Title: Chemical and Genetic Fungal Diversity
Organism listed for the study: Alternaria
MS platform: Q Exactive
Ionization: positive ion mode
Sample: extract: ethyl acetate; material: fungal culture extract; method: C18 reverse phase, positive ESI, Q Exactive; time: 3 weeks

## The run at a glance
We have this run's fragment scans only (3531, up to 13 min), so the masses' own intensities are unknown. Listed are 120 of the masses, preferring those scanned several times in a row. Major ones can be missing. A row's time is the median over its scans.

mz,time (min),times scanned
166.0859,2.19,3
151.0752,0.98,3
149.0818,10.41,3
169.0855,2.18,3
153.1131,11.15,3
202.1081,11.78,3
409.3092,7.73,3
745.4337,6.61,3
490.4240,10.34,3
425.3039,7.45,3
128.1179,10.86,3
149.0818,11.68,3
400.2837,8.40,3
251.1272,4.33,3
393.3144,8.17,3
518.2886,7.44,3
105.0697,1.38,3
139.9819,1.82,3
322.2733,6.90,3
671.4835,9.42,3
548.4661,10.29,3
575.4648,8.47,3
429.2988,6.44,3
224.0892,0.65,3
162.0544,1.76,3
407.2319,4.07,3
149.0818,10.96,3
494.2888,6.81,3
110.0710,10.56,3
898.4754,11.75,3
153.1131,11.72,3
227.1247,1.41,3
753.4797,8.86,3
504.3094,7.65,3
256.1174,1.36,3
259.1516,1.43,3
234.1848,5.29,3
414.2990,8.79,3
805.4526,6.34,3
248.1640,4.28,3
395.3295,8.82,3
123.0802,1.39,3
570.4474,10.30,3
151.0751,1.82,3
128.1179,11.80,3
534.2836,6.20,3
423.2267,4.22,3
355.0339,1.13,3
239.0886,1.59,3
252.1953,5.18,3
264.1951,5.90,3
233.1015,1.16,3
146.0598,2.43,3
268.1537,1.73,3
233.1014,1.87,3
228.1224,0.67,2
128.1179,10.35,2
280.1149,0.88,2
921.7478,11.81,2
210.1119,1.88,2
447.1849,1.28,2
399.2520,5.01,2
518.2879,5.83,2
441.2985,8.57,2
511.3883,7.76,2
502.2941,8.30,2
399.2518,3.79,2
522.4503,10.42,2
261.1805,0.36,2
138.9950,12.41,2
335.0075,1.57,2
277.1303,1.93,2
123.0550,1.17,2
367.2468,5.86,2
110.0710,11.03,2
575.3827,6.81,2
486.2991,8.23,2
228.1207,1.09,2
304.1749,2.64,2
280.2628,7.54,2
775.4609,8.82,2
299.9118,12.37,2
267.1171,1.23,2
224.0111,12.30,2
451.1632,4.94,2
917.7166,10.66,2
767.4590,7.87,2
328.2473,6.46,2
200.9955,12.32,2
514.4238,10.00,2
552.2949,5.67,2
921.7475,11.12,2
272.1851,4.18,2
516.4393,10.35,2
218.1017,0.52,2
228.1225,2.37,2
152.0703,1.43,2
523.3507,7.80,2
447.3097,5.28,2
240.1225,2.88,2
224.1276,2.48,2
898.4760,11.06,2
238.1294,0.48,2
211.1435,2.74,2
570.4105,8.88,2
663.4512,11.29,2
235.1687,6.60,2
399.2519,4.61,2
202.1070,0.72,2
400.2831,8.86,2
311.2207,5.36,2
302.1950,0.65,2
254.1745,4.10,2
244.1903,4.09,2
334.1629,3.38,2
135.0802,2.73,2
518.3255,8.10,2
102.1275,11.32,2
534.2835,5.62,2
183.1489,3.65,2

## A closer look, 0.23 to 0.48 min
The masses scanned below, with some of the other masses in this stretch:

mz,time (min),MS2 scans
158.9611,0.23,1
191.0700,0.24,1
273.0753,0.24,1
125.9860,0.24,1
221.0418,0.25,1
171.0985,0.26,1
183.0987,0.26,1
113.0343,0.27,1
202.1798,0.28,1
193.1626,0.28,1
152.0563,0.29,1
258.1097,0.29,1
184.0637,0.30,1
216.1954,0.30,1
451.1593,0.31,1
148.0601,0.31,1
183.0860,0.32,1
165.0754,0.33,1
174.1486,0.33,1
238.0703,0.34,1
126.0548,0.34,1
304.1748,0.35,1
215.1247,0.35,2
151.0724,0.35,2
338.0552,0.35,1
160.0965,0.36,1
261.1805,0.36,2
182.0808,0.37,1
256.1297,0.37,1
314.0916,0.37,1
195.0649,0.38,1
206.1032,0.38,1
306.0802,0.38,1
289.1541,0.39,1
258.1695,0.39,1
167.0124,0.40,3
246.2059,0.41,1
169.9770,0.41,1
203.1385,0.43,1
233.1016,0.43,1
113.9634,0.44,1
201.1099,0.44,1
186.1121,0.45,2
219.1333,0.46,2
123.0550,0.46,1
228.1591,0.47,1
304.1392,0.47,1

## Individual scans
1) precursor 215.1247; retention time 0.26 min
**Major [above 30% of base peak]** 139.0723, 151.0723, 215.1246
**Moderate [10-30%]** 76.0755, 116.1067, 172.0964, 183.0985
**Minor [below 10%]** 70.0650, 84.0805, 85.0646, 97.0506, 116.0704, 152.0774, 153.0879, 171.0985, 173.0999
Tentatively 2-N,4-N-bis(methoxymethyl)-1,3,5-triazine-2,4,6-triamine, COCNc1nc(N)nc(NCOC)n1 (C7H14N6O2, [M+H]+).
Possible structures for C7H14N6O2 [M+H]+ (probability):
  67% 2-N,4-N-bis(methoxymethyl)-1,3,5-triazine-2,4,6-triamine, COCNc1nc(N)nc(NCOC)n1
  10% 2-N,2-N-bis(methoxymethyl)-1,3,5-triazine-2,4,6-triamine, COCN(COC)c1nc(N)nc(N)n1
  23% none of these
Peak formulas, by exact mass:
  m/z 215.1246 precursor
  m/z 183.0985 C6H11N6O+ loss of CH4O
  m/z 76.0755 C3H10NO+ loss of C4H5N5O
  m/z 70.0650 C4H8N+ loss of C3H7N5O2

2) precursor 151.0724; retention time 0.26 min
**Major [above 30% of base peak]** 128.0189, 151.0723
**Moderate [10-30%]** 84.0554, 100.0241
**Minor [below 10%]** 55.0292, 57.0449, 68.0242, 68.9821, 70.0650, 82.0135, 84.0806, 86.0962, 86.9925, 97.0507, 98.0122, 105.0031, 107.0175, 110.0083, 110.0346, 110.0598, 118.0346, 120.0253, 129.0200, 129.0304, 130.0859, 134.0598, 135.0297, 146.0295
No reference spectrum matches. No formula scored well. Low-mass fragments fit 110.0598 C6H8NO+, 84.0806 C5H10N+, 84.0554 C3H6N3+, 57.0449 C2H5N2+.

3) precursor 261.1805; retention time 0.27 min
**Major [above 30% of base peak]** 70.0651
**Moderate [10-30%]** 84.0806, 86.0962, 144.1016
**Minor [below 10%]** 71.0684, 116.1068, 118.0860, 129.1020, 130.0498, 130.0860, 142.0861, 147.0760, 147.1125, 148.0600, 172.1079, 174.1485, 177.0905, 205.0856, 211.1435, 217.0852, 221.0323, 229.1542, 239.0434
Likely formula C12H24N2O4 ([M+H]+, ion C12H25N2O4+).
Peak formulas, by exact mass:
  m/z 229.1542 C11H21N2O3+ loss of CH4O
  m/z 174.1485 C9H20NO2+ loss of C3H5NO2
  m/z 147.1125 C6H15N2O2+ loss of C6H10O2
  m/z 147.0760 C5H11N2O3+ loss of C7H14O
  m/z 144.1016 C7H14NO2+ loss of C5H11NO2
  m/z 130.0860 C6H12NO2+ loss of C6H13NO2
  m/z 129.1020 C6H13N2O+ loss of C6H12O3
  m/z 118.0860 C5H12NO2+ loss of C7H13NO2
  m/z 86.0962 C5H12N+ loss of C7H13NO4
  m/z 84.0806 C5H10N+ loss of C7H15NO4
  m/z 70.0651 C4H8N+ loss of C8H17NO4

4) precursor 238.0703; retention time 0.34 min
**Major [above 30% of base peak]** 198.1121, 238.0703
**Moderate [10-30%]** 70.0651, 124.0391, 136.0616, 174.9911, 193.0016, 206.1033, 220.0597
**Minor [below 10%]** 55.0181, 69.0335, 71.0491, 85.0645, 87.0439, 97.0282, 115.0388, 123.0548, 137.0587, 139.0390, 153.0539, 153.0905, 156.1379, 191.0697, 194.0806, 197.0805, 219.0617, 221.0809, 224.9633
Best ion formula, uncertain: C11H12NO5+. This ion alone may not settle the call.

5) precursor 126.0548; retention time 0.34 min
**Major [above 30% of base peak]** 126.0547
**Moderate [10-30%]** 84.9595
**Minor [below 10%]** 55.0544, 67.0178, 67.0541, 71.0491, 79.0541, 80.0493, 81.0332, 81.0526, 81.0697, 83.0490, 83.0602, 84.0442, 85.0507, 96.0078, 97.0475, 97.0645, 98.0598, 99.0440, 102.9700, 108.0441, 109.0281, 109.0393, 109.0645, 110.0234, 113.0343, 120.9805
Likely formula C6H7NO2 ([M+H]+, ion C6H8NO2+).

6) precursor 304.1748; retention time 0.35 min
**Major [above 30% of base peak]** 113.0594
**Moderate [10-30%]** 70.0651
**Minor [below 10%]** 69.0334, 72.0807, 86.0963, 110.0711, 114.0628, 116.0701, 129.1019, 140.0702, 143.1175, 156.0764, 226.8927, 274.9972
Tentatively C=C(C)C(=O)OCCOCCOCCOC(=O)C(=C)C (C14H22O6, [M+NH4]+). Class: Carboxylic acids and derivatives.
Possible structures for C14H22O6 [M+NH4]+ (probability):
  59% C=C(C)C(=O)OCCOCCOCCOC(=O)C(=C)C
  41% none of these
Peak formulas, by exact mass:
  m/z 113.0594 C6H9O2+ loss of C8H17NO4
  m/z 69.0334 C4H5O+

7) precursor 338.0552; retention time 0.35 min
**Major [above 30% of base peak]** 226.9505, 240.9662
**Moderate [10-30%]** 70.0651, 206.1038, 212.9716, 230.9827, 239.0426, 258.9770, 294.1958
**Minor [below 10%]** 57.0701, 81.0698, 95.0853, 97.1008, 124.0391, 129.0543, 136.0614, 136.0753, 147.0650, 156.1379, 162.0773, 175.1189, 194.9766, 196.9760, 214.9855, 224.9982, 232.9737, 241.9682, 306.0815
Likely inorganic or metal-containing ion.

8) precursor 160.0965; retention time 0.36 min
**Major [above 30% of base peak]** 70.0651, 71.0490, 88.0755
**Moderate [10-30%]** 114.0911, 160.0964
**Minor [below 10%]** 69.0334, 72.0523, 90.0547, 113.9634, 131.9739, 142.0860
The ion is C7H14NO3+.
Peak formulas, by exact mass:
  m/z 160.0964 precursor
  m/z 142.0860 C7H12NO2+ loss of H2O
  m/z 114.0911 C6H12NO+ loss of CH2O2
  m/z 90.0547 C3H8NO2+ loss of C4H6O
  m/z 88.0755 C4H10NO+ loss of C3H4O2
  m/z 71.0490 C4H7O+ loss of C3H7NO2
  m/z 70.0651 C4H8N+ loss of C3H6O3

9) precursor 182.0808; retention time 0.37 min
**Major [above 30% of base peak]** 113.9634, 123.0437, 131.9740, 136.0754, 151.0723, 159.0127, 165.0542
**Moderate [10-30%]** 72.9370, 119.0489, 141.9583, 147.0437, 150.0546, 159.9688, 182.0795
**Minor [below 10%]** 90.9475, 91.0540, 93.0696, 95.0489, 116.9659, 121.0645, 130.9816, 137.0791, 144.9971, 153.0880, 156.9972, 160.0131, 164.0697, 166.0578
Tentatively Tyrosine, NC(Cc1ccc(O)cc1)C(=O)O (C9H11NO3, [M+H]+). Some main peaks are unassigned, so the spectrum may be mixed.

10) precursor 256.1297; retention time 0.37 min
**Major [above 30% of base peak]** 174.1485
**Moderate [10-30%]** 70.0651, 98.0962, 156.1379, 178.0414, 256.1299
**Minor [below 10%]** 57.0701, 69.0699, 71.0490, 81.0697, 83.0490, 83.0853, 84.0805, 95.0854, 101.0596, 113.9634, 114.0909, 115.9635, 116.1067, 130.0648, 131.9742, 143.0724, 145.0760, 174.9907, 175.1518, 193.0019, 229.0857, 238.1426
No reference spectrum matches. No formula scored well. Low-mass fragments fit 174.1485 C9H20NO2+, 156.1379 C9H18NO+, 130.0648 C9H8N+, 98.0962 C6H12N+, 70.0651 C4H8N+.

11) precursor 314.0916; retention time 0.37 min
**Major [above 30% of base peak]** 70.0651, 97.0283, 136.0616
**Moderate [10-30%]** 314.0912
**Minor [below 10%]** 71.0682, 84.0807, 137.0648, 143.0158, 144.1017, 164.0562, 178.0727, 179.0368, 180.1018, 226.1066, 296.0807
Tentatively 5'-Deoxy-5'-(methylsulfinyl)adenosine, C[S+]([O-])CC1OC(n2cnc3c(N)ncnc32)C(O)C1O (C11H15N5O4S, [M+H]+). Class: 5'-deoxyribonucleosides.
Possible structures for C11H15N5O4S [M+H]+ (probability):
  69% 5'-Deoxy-5'-(methylsulfinyl)adenosine, C[S+]([O-])CC1OC(n2cnc3c(N)ncnc32)C(O)C1O
  31% none of these
Peak formulas, by exact mass:
  m/z 314.0912 precursor
  m/z 296.0807 C11H14N5O3S+ loss of H2O
  m/z 164.0562 C6H6N5O+ loss of C5H10O3S
  m/z 144.1017 C7H14NO2+ loss of C4H2N4O2S
  m/z 136.0616 C5H6N5+ loss of C6H10O4S
  m/z 97.0283 C5H5O2+
  m/z 70.0651 C4H8N+

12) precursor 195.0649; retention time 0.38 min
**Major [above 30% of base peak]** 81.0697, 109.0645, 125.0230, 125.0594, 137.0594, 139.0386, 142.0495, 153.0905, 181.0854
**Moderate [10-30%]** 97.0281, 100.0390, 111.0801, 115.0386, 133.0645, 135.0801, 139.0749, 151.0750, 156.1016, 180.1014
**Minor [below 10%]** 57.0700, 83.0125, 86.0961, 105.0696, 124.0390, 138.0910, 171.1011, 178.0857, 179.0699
Likely formula C10H10O4 ([M+H]+, ion C10H11O4+).
Peak formulas, by exact mass:
  m/z 151.0750 C9H11O2+ loss of CO2
  m/z 139.0749 C8H11O2+ loss of C2O2
  m/z 139.0386 C7H7O3+ loss of C3H4O
  m/z 137.0594 C8H9O2+ loss of C2H2O2
  m/z 133.0645 C9H9O+ loss of CH2O3
  m/z 125.0594 C7H9O2+ loss of C3H2O2
  m/z 125.0230 C6H5O3+ loss of C4H6O
  m/z 115.0386 C5H7O3+ loss of C5H4O
  m/z 111.0801 C7H11O+ loss of C3O3
  m/z 109.0645 C7H9O+ loss of C3H2O3
  m/z 105.0696 C8H9+ loss of C2H2O4
  m/z 97.0281 C5H5O2+ loss of C5H6O2
  m/z 83.0125 C4H3O2+ loss of C6H8O2
  m/z 81.0697 C6H9+ loss of C4H2O4

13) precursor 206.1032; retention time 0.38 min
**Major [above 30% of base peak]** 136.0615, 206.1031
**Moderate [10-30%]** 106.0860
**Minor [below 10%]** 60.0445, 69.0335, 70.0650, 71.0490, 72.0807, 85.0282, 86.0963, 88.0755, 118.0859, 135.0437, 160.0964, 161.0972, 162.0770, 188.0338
Best ion formula, uncertain: C9H12N5O+. Class: Imidazopyrimidines.
Peak formulas, by exact mass:
  m/z 206.1031 precursor
  m/z 162.0770 C7H8N5+ loss of C2H4O
  m/z 136.0615 C5H6N5+ loss of C4H6O
  m/z 71.0490 C4H7O+ loss of C5H5N5
  m/z 70.0650 C4H8N+ loss of C5H4N4O
  m/z 60.0445 C2H6NO+ loss of C7H6N4

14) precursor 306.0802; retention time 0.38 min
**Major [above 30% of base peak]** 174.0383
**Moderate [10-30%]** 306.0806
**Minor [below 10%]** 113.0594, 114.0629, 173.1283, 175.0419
Likely Guanosine, Nc1nc2c(ncn2C2OC(CO)C(O)C2O)c(=O)[nH]1 or a close isomer (C10H13N5O5, [M+Na]+). Class: Purine nucleosides.
Possible structures for C10H13N5O5 [M+Na]+ (probability):
  38% Guanosine, Nc1nc2c(ncn2C2OC(CO)C(O)C2O)c(=O)[nH]1
  62% none of these
Peak formulas, by exact mass:
  m/z 306.0806 precursor
  m/z 174.0383 C5H5N5NaO+ loss of C5H8O4
  m/z 113.0594 C6H9O2+ loss of C4H4N5NaO3

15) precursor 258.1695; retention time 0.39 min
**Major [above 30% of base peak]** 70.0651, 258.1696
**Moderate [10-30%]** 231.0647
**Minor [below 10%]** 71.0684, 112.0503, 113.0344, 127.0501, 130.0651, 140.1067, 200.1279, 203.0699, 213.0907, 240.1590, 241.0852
Best ion formula, uncertain: C13H24NO4+.
Peak formulas, by exact mass:
  m/z 258.1696 precursor
  m/z 200.1279 C10H18NO3+ loss of C3H6O
  m/z 140.1067 C8H14NO+ loss of C5H10O3
  m/z 70.0651 C4H8N+ loss of C9H16O4

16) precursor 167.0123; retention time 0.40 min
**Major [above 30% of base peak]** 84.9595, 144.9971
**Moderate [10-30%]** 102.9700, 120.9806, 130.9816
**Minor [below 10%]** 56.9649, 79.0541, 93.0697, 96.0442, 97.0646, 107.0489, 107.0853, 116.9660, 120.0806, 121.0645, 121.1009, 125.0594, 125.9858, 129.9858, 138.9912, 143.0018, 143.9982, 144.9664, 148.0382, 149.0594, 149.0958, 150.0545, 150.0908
Likely inorganic or metal-containing ion.

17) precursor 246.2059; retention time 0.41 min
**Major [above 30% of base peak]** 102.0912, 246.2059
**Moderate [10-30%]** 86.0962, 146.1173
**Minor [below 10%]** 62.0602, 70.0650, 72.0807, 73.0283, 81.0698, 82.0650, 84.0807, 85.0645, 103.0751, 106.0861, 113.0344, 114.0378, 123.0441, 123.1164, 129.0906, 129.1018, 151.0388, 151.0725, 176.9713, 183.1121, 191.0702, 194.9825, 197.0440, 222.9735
Best ion formula, uncertain: C13H28NO3+.
Possible structures for C13H27NO3 [M+H]+ (probability):
  7% CC1(C)CC(O)CC(C)(C)N1CCOCCO (in silico)
  4% CC(C)(O)CON1C(C)(C)CC(O)CC1(C)C
  89% none of these
Peak formulas, by exact mass:
  m/z 246.2059 precursor
  m/z 146.1173 C7H16NO2+ loss of C6H12O
  m/z 129.0906 C7H13O2+ loss of C6H15NO
  m/z 123.1164 C9H15+
  m/z 106.0861 C4H12NO2+ loss of C9H16O
  m/z 103.0751 C5H11O2+ loss of C8H17NO
  m/z 102.0912 C5H12NO+ loss of C8H16O2
  m/z 86.0962 C5H12N+ loss of C8H16O3
  m/z 85.0645 C5H9O+ loss of C8H19NO2
  m/z 84.0807 C5H10N+ loss of C8H18O3
  m/z 81.0698 C6H9+
  m/z 73.0283 C3H5O2+ loss of C10H23NO
  m/z 72.0807 C4H10N+ loss of C9H18O3
  m/z 70.0650 C4H8N+ loss of C9H20O3
  m/z 62.0602 C2H8NO+ loss of C11H20O2

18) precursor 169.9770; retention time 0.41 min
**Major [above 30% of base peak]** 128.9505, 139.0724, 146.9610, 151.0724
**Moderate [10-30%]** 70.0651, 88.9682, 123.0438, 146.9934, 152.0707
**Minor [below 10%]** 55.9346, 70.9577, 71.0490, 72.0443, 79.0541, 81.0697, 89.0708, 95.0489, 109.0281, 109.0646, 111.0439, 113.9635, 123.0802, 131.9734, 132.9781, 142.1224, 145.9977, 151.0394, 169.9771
Probably not a sample metabolite as such: iron adduct ion, FeC4H6N2O2+. This scan alone may not settle the call.

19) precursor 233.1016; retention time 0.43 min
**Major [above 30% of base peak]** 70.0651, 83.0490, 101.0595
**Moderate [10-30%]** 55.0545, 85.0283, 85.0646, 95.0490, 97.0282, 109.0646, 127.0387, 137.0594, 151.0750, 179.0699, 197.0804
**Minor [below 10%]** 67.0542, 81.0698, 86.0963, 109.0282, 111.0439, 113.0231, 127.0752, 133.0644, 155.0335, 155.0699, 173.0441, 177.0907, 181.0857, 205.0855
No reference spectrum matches. No formula scored well. Neutral losses: 2 H2O to 197.0804, 3 H2O to 179.0699, C5H8O4 to 101.0595. Low-mass fragments fit 173.0441 C7H9O5+, 155.0699 C8H11O3+, 127.0752 C7H11O2+, 127.0387 C6H7O3+, 113.0231 C5H5O3+, 111.0439 C6H7O2+, 109.0646 C7H9O+, 101.0595 C5H9O2+, 97.0282 C5H5O2+, 95.0490 C6H7O+, 86.0963 C5H12N+, 85.0646 C5H9O+, 85.0283 C4H5O2+, 83.0490 C5H7O+, 81.0698 C6H9+, 70.0651 C4H8N+, 67.0542 C5H7+, 55.0545 C4H7+. Commonly read as 70.0651 (proline immonium), though other structures fit.

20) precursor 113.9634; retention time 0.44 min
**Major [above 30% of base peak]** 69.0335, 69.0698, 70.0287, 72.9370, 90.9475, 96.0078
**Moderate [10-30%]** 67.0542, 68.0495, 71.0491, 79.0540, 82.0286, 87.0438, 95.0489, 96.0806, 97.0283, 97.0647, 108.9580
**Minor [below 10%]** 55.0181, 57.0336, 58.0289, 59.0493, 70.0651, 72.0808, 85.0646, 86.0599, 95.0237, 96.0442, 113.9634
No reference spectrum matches. No formula scored well.

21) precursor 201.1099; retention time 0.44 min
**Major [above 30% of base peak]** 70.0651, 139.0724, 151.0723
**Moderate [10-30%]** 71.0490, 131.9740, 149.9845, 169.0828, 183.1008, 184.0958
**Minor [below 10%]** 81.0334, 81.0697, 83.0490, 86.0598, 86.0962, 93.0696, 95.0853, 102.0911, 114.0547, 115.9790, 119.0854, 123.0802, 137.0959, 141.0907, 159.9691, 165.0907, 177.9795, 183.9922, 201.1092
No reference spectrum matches. No formula scored well. Neutral losses: CH4O to 169.0828. Low-mass fragments fit 141.0907 C8H13O2+, 70.0651 C4H8N+. Commonly read as 70.0651 (proline immonium), though other structures fit.

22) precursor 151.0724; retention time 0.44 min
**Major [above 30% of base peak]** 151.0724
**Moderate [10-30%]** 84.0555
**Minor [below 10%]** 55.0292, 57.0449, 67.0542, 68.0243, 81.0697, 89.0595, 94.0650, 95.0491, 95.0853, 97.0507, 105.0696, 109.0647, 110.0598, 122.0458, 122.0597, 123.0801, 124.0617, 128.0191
The ion is C5H7N6+. Possibly formed in the source.
Peak formulas, by exact mass:
  m/z 151.0724 precursor
  m/z 84.0555 C3H6N3+ loss of C2HN3
  m/z 57.0449 C2H5N2+ loss of C3H2N4
  m/z 55.0292 C2H3N2+ loss of C3H4N4

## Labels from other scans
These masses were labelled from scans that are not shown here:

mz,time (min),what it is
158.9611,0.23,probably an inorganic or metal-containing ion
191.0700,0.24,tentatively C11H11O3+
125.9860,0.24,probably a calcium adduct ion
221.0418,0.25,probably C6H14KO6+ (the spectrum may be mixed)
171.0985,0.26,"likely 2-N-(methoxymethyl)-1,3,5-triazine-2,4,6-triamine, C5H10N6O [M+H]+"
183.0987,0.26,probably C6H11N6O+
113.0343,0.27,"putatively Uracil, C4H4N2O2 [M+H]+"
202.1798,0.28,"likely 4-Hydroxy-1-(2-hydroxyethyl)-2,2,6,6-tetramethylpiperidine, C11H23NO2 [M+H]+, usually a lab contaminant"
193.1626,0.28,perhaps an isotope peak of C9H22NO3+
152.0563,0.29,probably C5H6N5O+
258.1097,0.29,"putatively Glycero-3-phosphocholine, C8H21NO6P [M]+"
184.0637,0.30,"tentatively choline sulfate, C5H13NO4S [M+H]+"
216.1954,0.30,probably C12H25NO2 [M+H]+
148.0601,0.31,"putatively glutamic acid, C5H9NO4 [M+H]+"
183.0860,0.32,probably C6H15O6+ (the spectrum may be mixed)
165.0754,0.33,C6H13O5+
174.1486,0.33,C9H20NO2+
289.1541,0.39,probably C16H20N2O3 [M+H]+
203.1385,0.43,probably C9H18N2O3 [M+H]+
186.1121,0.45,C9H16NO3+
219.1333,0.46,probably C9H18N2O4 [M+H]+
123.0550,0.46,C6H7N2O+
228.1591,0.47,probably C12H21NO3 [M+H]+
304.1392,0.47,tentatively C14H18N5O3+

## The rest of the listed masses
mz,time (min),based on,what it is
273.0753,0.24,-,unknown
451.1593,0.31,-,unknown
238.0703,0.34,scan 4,tentatively C11H12NO5+
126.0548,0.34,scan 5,probably C6H7NO2 [M+H]+
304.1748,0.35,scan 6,"tentatively C=C(C)C(=O)OCCOCCOCCOC(=O)C(=C)C, C14H22O6 [M+NH4]+, usually a lab contaminant"
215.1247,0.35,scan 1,"tentatively 2-N,4-N-bis(methoxymethyl)-1,3,5-triazine-2,4,6-triamine, C7H14N6O2 [M+H]+, usually a lab contaminant"
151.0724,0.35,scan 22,probably C5H7N6+
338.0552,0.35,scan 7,probably an inorganic or metal-containing ion
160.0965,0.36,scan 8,C7H14NO3+
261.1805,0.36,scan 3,probably C12H24N2O4 [M+H]+
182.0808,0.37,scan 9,"tentatively Tyrosine, C9H11NO3 [M+H]+ (the spectrum may be mixed)"
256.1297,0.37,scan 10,unknown
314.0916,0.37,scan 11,"tentatively 5'-Deoxy-5'-(methylsulfinyl)adenosine, C11H15N5O4S [M+H]+"
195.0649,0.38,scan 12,probably C10H10O4 [M+H]+
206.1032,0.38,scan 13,tentatively C9H12N5O+
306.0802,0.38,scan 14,"likely Guanosine or an isomer, C10H13N5O5 [M+Na]+"
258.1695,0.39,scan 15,tentatively C13H24NO4+
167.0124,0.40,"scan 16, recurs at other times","probably an inorganic or metal-containing ion (perhaps background, or a peak's tail)"
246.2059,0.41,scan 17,tentatively C13H28NO3+
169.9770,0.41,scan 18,probably an iron adduct ion
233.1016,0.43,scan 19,unknown
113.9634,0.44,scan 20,unknown
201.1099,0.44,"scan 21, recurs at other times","unknown (perhaps background, or a peak's tail)"